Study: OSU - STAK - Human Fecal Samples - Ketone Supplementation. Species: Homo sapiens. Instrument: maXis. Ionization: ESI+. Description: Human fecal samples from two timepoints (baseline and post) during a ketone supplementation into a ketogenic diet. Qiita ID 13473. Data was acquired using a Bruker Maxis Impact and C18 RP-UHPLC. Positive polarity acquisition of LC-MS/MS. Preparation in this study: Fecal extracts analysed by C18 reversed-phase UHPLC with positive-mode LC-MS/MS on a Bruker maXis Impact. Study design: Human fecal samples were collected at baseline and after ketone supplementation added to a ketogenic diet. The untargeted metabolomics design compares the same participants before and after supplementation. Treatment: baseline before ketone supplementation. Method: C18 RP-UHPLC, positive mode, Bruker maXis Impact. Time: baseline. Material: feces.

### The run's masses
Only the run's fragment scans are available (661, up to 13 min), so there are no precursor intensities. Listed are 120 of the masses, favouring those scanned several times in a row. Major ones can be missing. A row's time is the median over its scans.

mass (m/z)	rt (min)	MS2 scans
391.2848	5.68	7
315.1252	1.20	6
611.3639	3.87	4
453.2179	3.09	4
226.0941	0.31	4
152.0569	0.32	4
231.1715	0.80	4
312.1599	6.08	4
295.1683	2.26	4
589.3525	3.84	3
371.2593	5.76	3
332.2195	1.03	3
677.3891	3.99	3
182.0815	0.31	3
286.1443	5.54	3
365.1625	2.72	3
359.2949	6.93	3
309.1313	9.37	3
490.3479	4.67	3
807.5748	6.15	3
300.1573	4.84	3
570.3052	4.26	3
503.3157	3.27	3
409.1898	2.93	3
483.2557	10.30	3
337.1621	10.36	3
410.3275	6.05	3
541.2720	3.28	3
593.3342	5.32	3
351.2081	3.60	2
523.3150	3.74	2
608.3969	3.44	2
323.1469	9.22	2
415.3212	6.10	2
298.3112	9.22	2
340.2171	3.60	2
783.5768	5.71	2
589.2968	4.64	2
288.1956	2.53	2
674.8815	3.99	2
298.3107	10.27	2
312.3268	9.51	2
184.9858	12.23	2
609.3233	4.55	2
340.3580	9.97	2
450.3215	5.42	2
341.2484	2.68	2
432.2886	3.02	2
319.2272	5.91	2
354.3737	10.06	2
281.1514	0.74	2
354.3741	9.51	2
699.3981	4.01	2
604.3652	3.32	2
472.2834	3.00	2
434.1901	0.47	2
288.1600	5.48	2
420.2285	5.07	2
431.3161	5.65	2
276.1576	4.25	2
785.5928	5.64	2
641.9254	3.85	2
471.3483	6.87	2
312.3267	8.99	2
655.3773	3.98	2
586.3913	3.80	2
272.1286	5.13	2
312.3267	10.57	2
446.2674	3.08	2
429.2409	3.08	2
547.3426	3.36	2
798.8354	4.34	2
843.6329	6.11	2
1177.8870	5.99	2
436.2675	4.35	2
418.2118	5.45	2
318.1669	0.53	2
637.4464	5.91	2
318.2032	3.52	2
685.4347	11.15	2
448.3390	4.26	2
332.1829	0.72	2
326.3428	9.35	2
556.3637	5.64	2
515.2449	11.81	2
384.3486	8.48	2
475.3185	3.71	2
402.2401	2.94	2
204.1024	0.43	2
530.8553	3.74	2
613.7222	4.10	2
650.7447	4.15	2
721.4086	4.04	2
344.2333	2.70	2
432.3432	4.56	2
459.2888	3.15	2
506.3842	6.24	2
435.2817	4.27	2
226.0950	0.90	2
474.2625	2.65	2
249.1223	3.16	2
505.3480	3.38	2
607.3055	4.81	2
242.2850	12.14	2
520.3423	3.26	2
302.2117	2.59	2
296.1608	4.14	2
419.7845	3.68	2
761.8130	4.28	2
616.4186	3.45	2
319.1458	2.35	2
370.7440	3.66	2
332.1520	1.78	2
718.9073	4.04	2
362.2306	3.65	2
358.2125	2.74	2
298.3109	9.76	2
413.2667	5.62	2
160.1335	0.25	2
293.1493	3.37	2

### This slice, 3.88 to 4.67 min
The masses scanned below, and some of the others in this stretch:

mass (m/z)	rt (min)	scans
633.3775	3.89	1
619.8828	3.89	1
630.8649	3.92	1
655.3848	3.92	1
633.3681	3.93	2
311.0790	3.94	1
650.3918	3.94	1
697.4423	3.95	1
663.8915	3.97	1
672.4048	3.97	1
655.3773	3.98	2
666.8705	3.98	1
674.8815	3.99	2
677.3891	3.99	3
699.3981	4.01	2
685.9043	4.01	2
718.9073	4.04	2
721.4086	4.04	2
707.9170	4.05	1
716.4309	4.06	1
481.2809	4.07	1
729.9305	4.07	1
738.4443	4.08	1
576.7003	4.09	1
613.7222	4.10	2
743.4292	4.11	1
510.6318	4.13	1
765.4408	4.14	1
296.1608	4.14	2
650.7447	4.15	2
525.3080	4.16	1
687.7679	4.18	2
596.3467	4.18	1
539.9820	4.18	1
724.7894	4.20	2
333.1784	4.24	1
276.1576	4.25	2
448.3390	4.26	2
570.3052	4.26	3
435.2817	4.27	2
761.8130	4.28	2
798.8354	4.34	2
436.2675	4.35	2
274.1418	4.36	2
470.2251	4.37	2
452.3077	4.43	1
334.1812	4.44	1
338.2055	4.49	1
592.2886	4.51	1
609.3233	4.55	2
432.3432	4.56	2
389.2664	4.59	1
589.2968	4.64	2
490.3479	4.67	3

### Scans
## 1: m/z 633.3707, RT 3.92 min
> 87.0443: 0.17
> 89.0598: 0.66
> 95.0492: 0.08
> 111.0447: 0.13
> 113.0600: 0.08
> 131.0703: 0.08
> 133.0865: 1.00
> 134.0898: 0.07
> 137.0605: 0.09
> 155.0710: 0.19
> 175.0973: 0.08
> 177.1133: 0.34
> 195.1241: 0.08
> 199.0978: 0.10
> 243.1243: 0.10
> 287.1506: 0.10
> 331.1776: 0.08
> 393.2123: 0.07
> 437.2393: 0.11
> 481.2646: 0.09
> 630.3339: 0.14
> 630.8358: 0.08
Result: Fragments with one fitting formula: 137.0605 C8H9O2+, 133.0865 C6H13O3+, 113.0600 C6H9O2+, 111.0447 C6H7O2+, 89.0598 C4H9O2+, 87.0443 C4H7O2+.

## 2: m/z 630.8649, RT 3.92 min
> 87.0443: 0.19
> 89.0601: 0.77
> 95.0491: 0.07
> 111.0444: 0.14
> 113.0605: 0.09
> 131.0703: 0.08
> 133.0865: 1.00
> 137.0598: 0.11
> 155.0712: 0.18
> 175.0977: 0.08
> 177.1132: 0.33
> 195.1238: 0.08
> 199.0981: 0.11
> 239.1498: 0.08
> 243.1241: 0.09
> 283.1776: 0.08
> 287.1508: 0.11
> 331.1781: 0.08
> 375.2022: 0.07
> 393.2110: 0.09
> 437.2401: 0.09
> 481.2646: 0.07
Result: Fragments with one fitting formula: 133.0865 C6H13O3+, 113.0605 C6H9O2+, 111.0444 C6H7O2+, 89.0601 C4H9O2+, 87.0443 C4H7O2+.

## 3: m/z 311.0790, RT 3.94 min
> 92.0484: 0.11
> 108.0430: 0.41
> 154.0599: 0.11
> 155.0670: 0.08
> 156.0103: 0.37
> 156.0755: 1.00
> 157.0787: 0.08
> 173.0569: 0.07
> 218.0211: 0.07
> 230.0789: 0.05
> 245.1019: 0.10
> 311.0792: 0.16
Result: [M+H]+ of C12H14N4O4S, probably Sulfadimethoxine, COc1cc(NS(=O)(=O)c2ccc(N)cc2)nc(OC)n1. Class: Benzene and substituted derivatives.
Peak assignments:
311.0792 = precursor
245.1019 = C12H13N4O2+ loss of H2O2S
218.0211 = C6H8N3O4S+ loss of C6H7N
156.0755 = C6H10N3O2+
156.0103 = C6H6NO2S+
154.0599 = C6H8N3O2+
92.0484 = C6H6N+
Ranked candidates for C12H14N4O4S [M+H]+:
79% Sulfadimethoxine, COc1cc(NS(=O)(=O)c2ccc(N)cc2)nc(OC)n1
9% sulphamoprine, COc1cc(OC)nc(NS(=O)(=O)c2ccc(N)cc2)n1
5% Sulfadoxine, COc1ncnc(NS(=O)(=O)c2ccc(N)cc2)c1OC
7% something else

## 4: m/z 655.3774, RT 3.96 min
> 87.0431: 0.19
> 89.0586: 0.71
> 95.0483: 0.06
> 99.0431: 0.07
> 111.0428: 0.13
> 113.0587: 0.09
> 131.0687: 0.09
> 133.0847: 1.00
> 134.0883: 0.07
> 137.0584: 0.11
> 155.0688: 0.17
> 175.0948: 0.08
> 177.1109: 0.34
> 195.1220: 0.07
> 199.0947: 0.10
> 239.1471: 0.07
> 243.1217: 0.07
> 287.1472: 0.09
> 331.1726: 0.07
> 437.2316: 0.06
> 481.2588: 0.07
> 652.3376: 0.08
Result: Fragments with one fitting formula: 89.0586 C4H9O2+, 87.0431 C4H7O2+.

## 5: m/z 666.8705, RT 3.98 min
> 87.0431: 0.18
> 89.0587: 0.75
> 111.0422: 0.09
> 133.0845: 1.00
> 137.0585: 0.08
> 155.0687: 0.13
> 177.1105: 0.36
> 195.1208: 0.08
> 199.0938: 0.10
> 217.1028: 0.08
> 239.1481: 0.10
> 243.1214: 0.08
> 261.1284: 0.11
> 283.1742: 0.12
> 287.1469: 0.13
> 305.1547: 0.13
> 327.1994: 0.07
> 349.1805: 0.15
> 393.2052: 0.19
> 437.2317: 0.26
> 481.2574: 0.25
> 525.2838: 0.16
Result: Fragments with one fitting formula: 89.0587 C4H9O2+, 87.0431 C4H7O2+.

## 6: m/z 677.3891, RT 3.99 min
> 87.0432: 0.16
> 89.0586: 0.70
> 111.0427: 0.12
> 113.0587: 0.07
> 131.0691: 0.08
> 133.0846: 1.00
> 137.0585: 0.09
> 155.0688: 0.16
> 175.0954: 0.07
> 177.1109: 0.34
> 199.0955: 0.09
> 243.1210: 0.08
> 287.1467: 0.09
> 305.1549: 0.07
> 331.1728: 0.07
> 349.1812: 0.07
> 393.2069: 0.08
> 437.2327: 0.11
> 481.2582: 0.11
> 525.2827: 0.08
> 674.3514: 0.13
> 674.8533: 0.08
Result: Fragments with one fitting formula: 89.0586 C4H9O2+, 87.0432 C4H7O2+.

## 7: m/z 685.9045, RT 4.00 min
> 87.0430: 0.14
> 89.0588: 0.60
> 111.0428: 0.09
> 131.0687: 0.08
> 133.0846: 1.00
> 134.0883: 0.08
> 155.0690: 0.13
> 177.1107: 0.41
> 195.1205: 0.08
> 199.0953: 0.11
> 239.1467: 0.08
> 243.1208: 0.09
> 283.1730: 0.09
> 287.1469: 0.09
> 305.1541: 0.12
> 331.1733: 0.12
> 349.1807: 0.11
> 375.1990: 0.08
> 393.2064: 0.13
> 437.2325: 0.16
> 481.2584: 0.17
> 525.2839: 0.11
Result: Fragments with one fitting formula: 89.0588 C4H9O2+, 87.0430 C4H7O2+.

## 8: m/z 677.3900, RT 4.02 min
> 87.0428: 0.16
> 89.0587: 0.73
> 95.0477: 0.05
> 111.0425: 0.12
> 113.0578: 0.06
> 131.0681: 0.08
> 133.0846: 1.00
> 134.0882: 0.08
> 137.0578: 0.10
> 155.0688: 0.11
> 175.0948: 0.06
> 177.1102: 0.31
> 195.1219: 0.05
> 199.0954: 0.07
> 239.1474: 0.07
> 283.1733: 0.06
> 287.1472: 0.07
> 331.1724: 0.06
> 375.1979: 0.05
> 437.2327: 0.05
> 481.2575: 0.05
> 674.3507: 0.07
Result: Fragments with one fitting formula: 89.0587 C4H9O2+, 87.0428 C4H7O2+.

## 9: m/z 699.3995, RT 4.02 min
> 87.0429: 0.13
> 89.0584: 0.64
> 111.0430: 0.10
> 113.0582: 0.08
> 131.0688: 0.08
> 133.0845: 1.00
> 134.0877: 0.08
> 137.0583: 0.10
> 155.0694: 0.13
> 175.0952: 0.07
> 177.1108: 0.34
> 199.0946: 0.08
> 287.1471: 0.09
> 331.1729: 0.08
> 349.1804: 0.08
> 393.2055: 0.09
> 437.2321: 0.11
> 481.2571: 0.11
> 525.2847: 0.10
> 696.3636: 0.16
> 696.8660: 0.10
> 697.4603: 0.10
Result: Fragments with one fitting formula: 89.0584 C4H9O2+, 87.0429 C4H7O2+.

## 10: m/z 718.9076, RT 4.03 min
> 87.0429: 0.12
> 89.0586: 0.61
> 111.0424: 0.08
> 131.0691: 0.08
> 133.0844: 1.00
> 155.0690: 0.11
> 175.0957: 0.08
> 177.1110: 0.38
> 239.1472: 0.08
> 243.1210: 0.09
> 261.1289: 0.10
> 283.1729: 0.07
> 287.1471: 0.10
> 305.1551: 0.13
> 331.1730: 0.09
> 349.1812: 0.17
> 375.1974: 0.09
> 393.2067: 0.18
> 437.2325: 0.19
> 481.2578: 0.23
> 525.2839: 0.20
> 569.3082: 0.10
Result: Fragments with one fitting formula: 89.0586 C4H9O2+, 87.0429 C4H7O2+.

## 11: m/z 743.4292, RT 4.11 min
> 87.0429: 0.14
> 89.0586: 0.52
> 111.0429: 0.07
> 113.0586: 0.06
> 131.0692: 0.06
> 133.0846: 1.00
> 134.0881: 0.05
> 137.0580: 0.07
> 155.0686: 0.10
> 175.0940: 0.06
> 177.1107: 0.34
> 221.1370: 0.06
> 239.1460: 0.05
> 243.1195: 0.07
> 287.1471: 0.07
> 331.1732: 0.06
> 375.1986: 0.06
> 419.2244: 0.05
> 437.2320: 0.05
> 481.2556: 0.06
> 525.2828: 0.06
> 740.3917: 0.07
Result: Fragments with one fitting formula: 89.0586 C4H9O2+, 87.0429 C4H7O2+.

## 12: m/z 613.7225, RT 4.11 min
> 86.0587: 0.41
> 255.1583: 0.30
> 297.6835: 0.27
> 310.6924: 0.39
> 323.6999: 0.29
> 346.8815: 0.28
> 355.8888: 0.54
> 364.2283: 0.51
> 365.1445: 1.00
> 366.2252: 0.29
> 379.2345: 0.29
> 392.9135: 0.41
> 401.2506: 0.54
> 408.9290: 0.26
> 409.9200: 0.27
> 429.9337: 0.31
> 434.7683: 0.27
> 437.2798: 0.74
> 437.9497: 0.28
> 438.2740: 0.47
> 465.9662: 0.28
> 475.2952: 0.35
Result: Fragments with one fitting formula: 86.0587 C4H8NO+.

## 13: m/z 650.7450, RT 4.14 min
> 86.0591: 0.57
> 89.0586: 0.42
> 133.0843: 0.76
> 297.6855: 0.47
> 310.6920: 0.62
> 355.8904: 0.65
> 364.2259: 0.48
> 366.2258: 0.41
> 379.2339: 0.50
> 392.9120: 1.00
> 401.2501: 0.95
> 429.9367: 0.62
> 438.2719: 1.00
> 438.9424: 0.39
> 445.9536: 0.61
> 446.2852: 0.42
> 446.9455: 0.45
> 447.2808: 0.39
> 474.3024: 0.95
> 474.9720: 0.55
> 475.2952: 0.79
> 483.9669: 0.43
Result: Fragments with one fitting formula: 89.0586 C4H9O2+, 86.0591 C4H8NO+.

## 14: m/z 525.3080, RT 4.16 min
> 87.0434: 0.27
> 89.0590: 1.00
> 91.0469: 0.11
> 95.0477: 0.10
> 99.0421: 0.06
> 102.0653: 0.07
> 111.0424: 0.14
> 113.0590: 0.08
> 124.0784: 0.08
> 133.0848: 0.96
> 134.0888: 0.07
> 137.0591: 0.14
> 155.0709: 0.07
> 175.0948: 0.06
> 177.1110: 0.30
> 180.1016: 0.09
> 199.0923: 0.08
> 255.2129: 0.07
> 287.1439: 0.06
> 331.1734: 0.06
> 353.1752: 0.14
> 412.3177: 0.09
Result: Fragments with one fitting formula: 155.0709 C8H11O3+, 102.0653 C3H8N3O+, 89.0590 C4H9O2+, 87.0434 C4H7O2+.

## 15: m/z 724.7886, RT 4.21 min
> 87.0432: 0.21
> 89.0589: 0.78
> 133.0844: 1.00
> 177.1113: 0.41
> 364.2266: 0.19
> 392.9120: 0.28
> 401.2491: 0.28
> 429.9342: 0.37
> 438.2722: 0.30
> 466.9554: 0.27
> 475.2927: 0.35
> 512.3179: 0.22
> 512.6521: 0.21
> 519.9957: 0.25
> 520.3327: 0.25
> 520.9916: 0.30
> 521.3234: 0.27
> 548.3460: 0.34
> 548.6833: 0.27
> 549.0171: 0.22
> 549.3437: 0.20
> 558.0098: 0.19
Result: Fragments with one fitting formula: 89.0589 C4H9O2+, 87.0432 C4H7O2+.

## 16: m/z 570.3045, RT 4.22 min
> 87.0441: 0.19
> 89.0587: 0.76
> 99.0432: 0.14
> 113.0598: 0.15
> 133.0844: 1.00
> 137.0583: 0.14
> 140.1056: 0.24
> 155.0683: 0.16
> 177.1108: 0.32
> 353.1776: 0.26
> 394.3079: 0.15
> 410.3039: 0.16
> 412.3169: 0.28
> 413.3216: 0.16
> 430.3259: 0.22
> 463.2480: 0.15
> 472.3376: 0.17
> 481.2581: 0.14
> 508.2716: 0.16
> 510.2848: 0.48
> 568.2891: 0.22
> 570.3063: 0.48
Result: Fragments with one fitting formula: 89.0587 C4H9O2+, 87.0441 C4H7O2+.

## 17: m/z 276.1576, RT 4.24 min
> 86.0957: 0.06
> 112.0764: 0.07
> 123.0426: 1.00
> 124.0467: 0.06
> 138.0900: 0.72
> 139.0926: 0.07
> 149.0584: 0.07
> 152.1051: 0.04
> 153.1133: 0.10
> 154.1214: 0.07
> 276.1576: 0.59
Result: Likely formula C16H21NO3 ([M+H]+, ion C16H22NO3+).

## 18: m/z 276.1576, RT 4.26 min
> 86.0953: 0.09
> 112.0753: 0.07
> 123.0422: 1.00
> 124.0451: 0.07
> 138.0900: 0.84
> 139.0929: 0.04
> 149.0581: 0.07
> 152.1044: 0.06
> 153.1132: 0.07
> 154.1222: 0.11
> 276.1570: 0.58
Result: Composition C16H22NO3+; not identified further. A better scan would help confirm this.

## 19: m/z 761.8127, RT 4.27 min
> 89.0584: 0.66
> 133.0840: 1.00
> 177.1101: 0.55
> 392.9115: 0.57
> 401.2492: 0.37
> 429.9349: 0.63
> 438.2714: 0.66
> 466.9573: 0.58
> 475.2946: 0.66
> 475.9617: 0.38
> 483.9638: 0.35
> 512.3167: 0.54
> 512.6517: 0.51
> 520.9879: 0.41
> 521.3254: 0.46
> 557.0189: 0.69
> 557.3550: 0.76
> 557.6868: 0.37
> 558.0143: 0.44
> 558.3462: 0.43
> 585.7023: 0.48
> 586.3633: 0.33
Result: Fragments with one fitting formula: 89.0584 C4H9O2+.

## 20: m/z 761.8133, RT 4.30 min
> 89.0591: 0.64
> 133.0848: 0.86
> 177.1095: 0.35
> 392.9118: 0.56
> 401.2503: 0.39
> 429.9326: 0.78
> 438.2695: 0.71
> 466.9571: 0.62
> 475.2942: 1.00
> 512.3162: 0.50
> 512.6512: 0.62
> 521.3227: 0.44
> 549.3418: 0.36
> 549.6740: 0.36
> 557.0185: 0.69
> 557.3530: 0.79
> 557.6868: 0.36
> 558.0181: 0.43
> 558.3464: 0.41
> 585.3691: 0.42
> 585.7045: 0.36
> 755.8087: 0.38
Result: Fragments with one fitting formula: 89.0591 C4H9O2+.

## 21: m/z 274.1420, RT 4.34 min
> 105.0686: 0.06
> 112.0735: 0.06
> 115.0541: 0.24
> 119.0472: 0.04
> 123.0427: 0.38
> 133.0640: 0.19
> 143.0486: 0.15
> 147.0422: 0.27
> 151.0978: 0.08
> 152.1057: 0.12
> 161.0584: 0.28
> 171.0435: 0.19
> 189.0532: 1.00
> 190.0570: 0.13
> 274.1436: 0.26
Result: Tentatively O=C(C=CC=Cc1ccc(O)c(O)c1)N1CCCCC1 (C16H19NO3, [M+H]+).
Peak assignments:
274.1436 = precursor
189.0532 = C11H9O3+ loss of C5H11N
171.0435 = C11H7O2+
161.0584 = C10H9O2+
152.1057 = C9H14NO+
143.0486 = C10H7O+
133.0640 = C9H9O+
123.0427 = C7H7O2+
115.0541 = C9H7+
105.0686 = C8H9+
Ranked candidates for C16H19NO3 [M+H]+:
65% O=C(C=CC=Cc1ccc(O)c(O)c1)N1CCCCC1
3% O=C(C=CC=Cc1cccc(O)c1O)N1CCCCC1 (in silico)
32% something else

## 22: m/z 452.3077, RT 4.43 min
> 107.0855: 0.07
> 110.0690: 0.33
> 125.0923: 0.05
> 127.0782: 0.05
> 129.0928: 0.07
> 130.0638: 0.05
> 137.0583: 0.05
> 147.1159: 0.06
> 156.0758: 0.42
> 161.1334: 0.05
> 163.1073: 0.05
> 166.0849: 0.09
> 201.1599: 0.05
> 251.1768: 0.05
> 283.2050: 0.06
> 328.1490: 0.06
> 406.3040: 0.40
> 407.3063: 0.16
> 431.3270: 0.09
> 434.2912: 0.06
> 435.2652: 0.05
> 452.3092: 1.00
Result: Fragments with one fitting formula: 156.0758 C6H10N3O2+, 147.1159 C11H15+, 107.0855 C8H11+.

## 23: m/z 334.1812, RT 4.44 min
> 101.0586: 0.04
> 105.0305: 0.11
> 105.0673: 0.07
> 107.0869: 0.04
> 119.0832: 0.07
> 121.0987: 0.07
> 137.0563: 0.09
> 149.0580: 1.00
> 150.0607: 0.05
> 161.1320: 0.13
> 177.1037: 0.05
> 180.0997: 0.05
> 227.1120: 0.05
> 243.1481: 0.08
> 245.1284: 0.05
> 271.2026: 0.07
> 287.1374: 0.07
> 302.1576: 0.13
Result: Tentative composition C14H28N3O4S+. The call may need more than this one scan.
Peak assignments:
271.2026 = C14H27N2O3+ loss of HNOS
161.1320 = C12H17+
149.0580 = C7H7N3O+•
137.0563 = C3H9N2O4+
101.0586 = C5H9O2+

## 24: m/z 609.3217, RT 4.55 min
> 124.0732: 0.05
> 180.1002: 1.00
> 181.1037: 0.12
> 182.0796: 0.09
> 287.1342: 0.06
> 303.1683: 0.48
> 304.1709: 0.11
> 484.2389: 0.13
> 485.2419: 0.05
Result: Tentative composition C33H43N4O7+. What was isolated is the M+2 isotope of that ion.

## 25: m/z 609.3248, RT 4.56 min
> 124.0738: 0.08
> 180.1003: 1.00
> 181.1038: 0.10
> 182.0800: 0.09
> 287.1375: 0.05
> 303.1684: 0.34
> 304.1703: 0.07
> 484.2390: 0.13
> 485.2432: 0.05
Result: Likely formula C33H44N4O7 ([M+H]+, ion C33H45N4O7+). Class: Tetrapyrroles and derivatives.
Peak assignments:
303.1684 = C17H23N2O3+
287.1375 = C16H19N2O3+
182.0800 = C9H12NO3+

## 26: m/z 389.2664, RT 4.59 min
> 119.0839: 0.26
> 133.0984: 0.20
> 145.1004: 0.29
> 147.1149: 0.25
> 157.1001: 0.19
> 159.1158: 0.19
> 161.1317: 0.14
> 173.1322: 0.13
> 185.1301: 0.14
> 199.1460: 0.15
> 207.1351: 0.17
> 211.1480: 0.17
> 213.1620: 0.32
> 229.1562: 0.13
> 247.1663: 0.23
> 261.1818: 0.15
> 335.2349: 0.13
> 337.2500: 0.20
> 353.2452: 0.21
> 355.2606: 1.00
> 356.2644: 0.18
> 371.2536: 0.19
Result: Composition C24H37O4+; not identified further.

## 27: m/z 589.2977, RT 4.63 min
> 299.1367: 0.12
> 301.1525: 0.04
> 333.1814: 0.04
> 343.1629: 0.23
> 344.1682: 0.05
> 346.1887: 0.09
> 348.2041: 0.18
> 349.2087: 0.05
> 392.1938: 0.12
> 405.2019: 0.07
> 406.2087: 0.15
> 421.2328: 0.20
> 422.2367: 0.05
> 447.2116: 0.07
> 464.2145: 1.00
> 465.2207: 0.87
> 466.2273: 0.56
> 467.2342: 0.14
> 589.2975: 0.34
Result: Likely formula C33H40N4O6 ([M+H]+, ion C33H41N4O6+). Class: Tetrapyrroles and derivatives.
Peak assignments:
467.2342 = C30H31N2O3+
466.2273 = C30H30N2O3+•
464.2145 = C26H30N3O5+
421.2328 = C22H33N2O6+
406.2087 = C21H30N2O6+•
405.2019 = C21H29N2O6+
333.1814 = C18H25N2O4+
301.1525 = C17H21N2O3+
299.1367 = C17H19N2O3+
Ranked candidates for C33H40N4O6 [M+H]+:
13% CC=C1C(=CC2=NC(=Cc3[nH]c(CC4NC(=O)C(CC)=C4C)c(C)c3CCC(=O)O)C(CCC(=O)O)=C2C)NC(=O)C1C (in silico)
87% something else

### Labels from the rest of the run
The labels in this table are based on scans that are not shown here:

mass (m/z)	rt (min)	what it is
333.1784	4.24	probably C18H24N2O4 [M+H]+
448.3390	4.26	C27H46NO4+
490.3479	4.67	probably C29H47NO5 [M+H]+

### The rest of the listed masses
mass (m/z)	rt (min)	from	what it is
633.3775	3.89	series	probably a PEG-type polymer or detergent, one of a series 44.026 Da apart in neutral mass
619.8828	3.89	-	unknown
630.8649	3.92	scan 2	unknown
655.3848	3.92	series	probably a PEG-type polymer or detergent, one of a series 44.026 Da apart in neutral mass
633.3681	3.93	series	probably a PEG-type polymer or detergent, one of a series 44.026 Da apart in neutral mass
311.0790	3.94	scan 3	likely Sulfadimethoxine, C12H14N4O4S [M+H]+, often an added standard
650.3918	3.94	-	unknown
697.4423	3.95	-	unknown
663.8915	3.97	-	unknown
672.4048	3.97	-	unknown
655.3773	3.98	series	probably a PEG-type polymer or detergent, one of a series 44.026 Da apart in neutral mass
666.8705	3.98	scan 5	unknown
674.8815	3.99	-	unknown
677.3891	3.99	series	probably a PEG-type polymer or detergent, one of a series 44.026 Da apart in neutral mass
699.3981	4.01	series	probably a PEG-type polymer or detergent, one of a series 44.026 Da apart in neutral mass
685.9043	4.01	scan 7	unknown
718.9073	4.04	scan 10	unknown
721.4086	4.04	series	probably a PEG-type polymer or detergent, one of a series 44.026 Da apart in neutral mass
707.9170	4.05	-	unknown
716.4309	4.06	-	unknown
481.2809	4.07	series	probably a PEG-type polymer or detergent, one of a series 44.026 Da apart in neutral mass
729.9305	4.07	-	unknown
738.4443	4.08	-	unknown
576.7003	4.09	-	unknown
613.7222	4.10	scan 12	unknown
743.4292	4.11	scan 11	unknown
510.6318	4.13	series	probably a PEG-type polymer or detergent, one of a series 44.026 Da apart in neutral mass
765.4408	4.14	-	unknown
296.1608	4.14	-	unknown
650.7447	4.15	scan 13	unknown
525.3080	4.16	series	probably a PEG-type polymer or detergent, one of a series 44.026 Da apart in neutral mass
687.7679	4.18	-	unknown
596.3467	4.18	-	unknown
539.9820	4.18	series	probably a PEG-type polymer or detergent, one of a series 44.026 Da apart in neutral mass
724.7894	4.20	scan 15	unknown
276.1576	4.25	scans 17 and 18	probably C16H21NO3 [M+H]+
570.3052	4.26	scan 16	unknown
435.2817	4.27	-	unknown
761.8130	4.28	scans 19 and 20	unknown
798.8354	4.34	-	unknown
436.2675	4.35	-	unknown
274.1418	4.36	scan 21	tentatively O=C(C=CC=Cc1ccc(O)c(O)c1)N1CCCCC1, C16H19NO3 [M+H]+
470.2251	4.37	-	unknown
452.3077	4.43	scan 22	unknown
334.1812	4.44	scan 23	tentatively C14H28N3O4S+
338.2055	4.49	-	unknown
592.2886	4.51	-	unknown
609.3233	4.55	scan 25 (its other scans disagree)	probably C33H44N4O7 [M+H]+
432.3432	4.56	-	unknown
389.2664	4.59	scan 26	probably C24H37O4+
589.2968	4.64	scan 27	probably C33H40N4O6 [M+H]+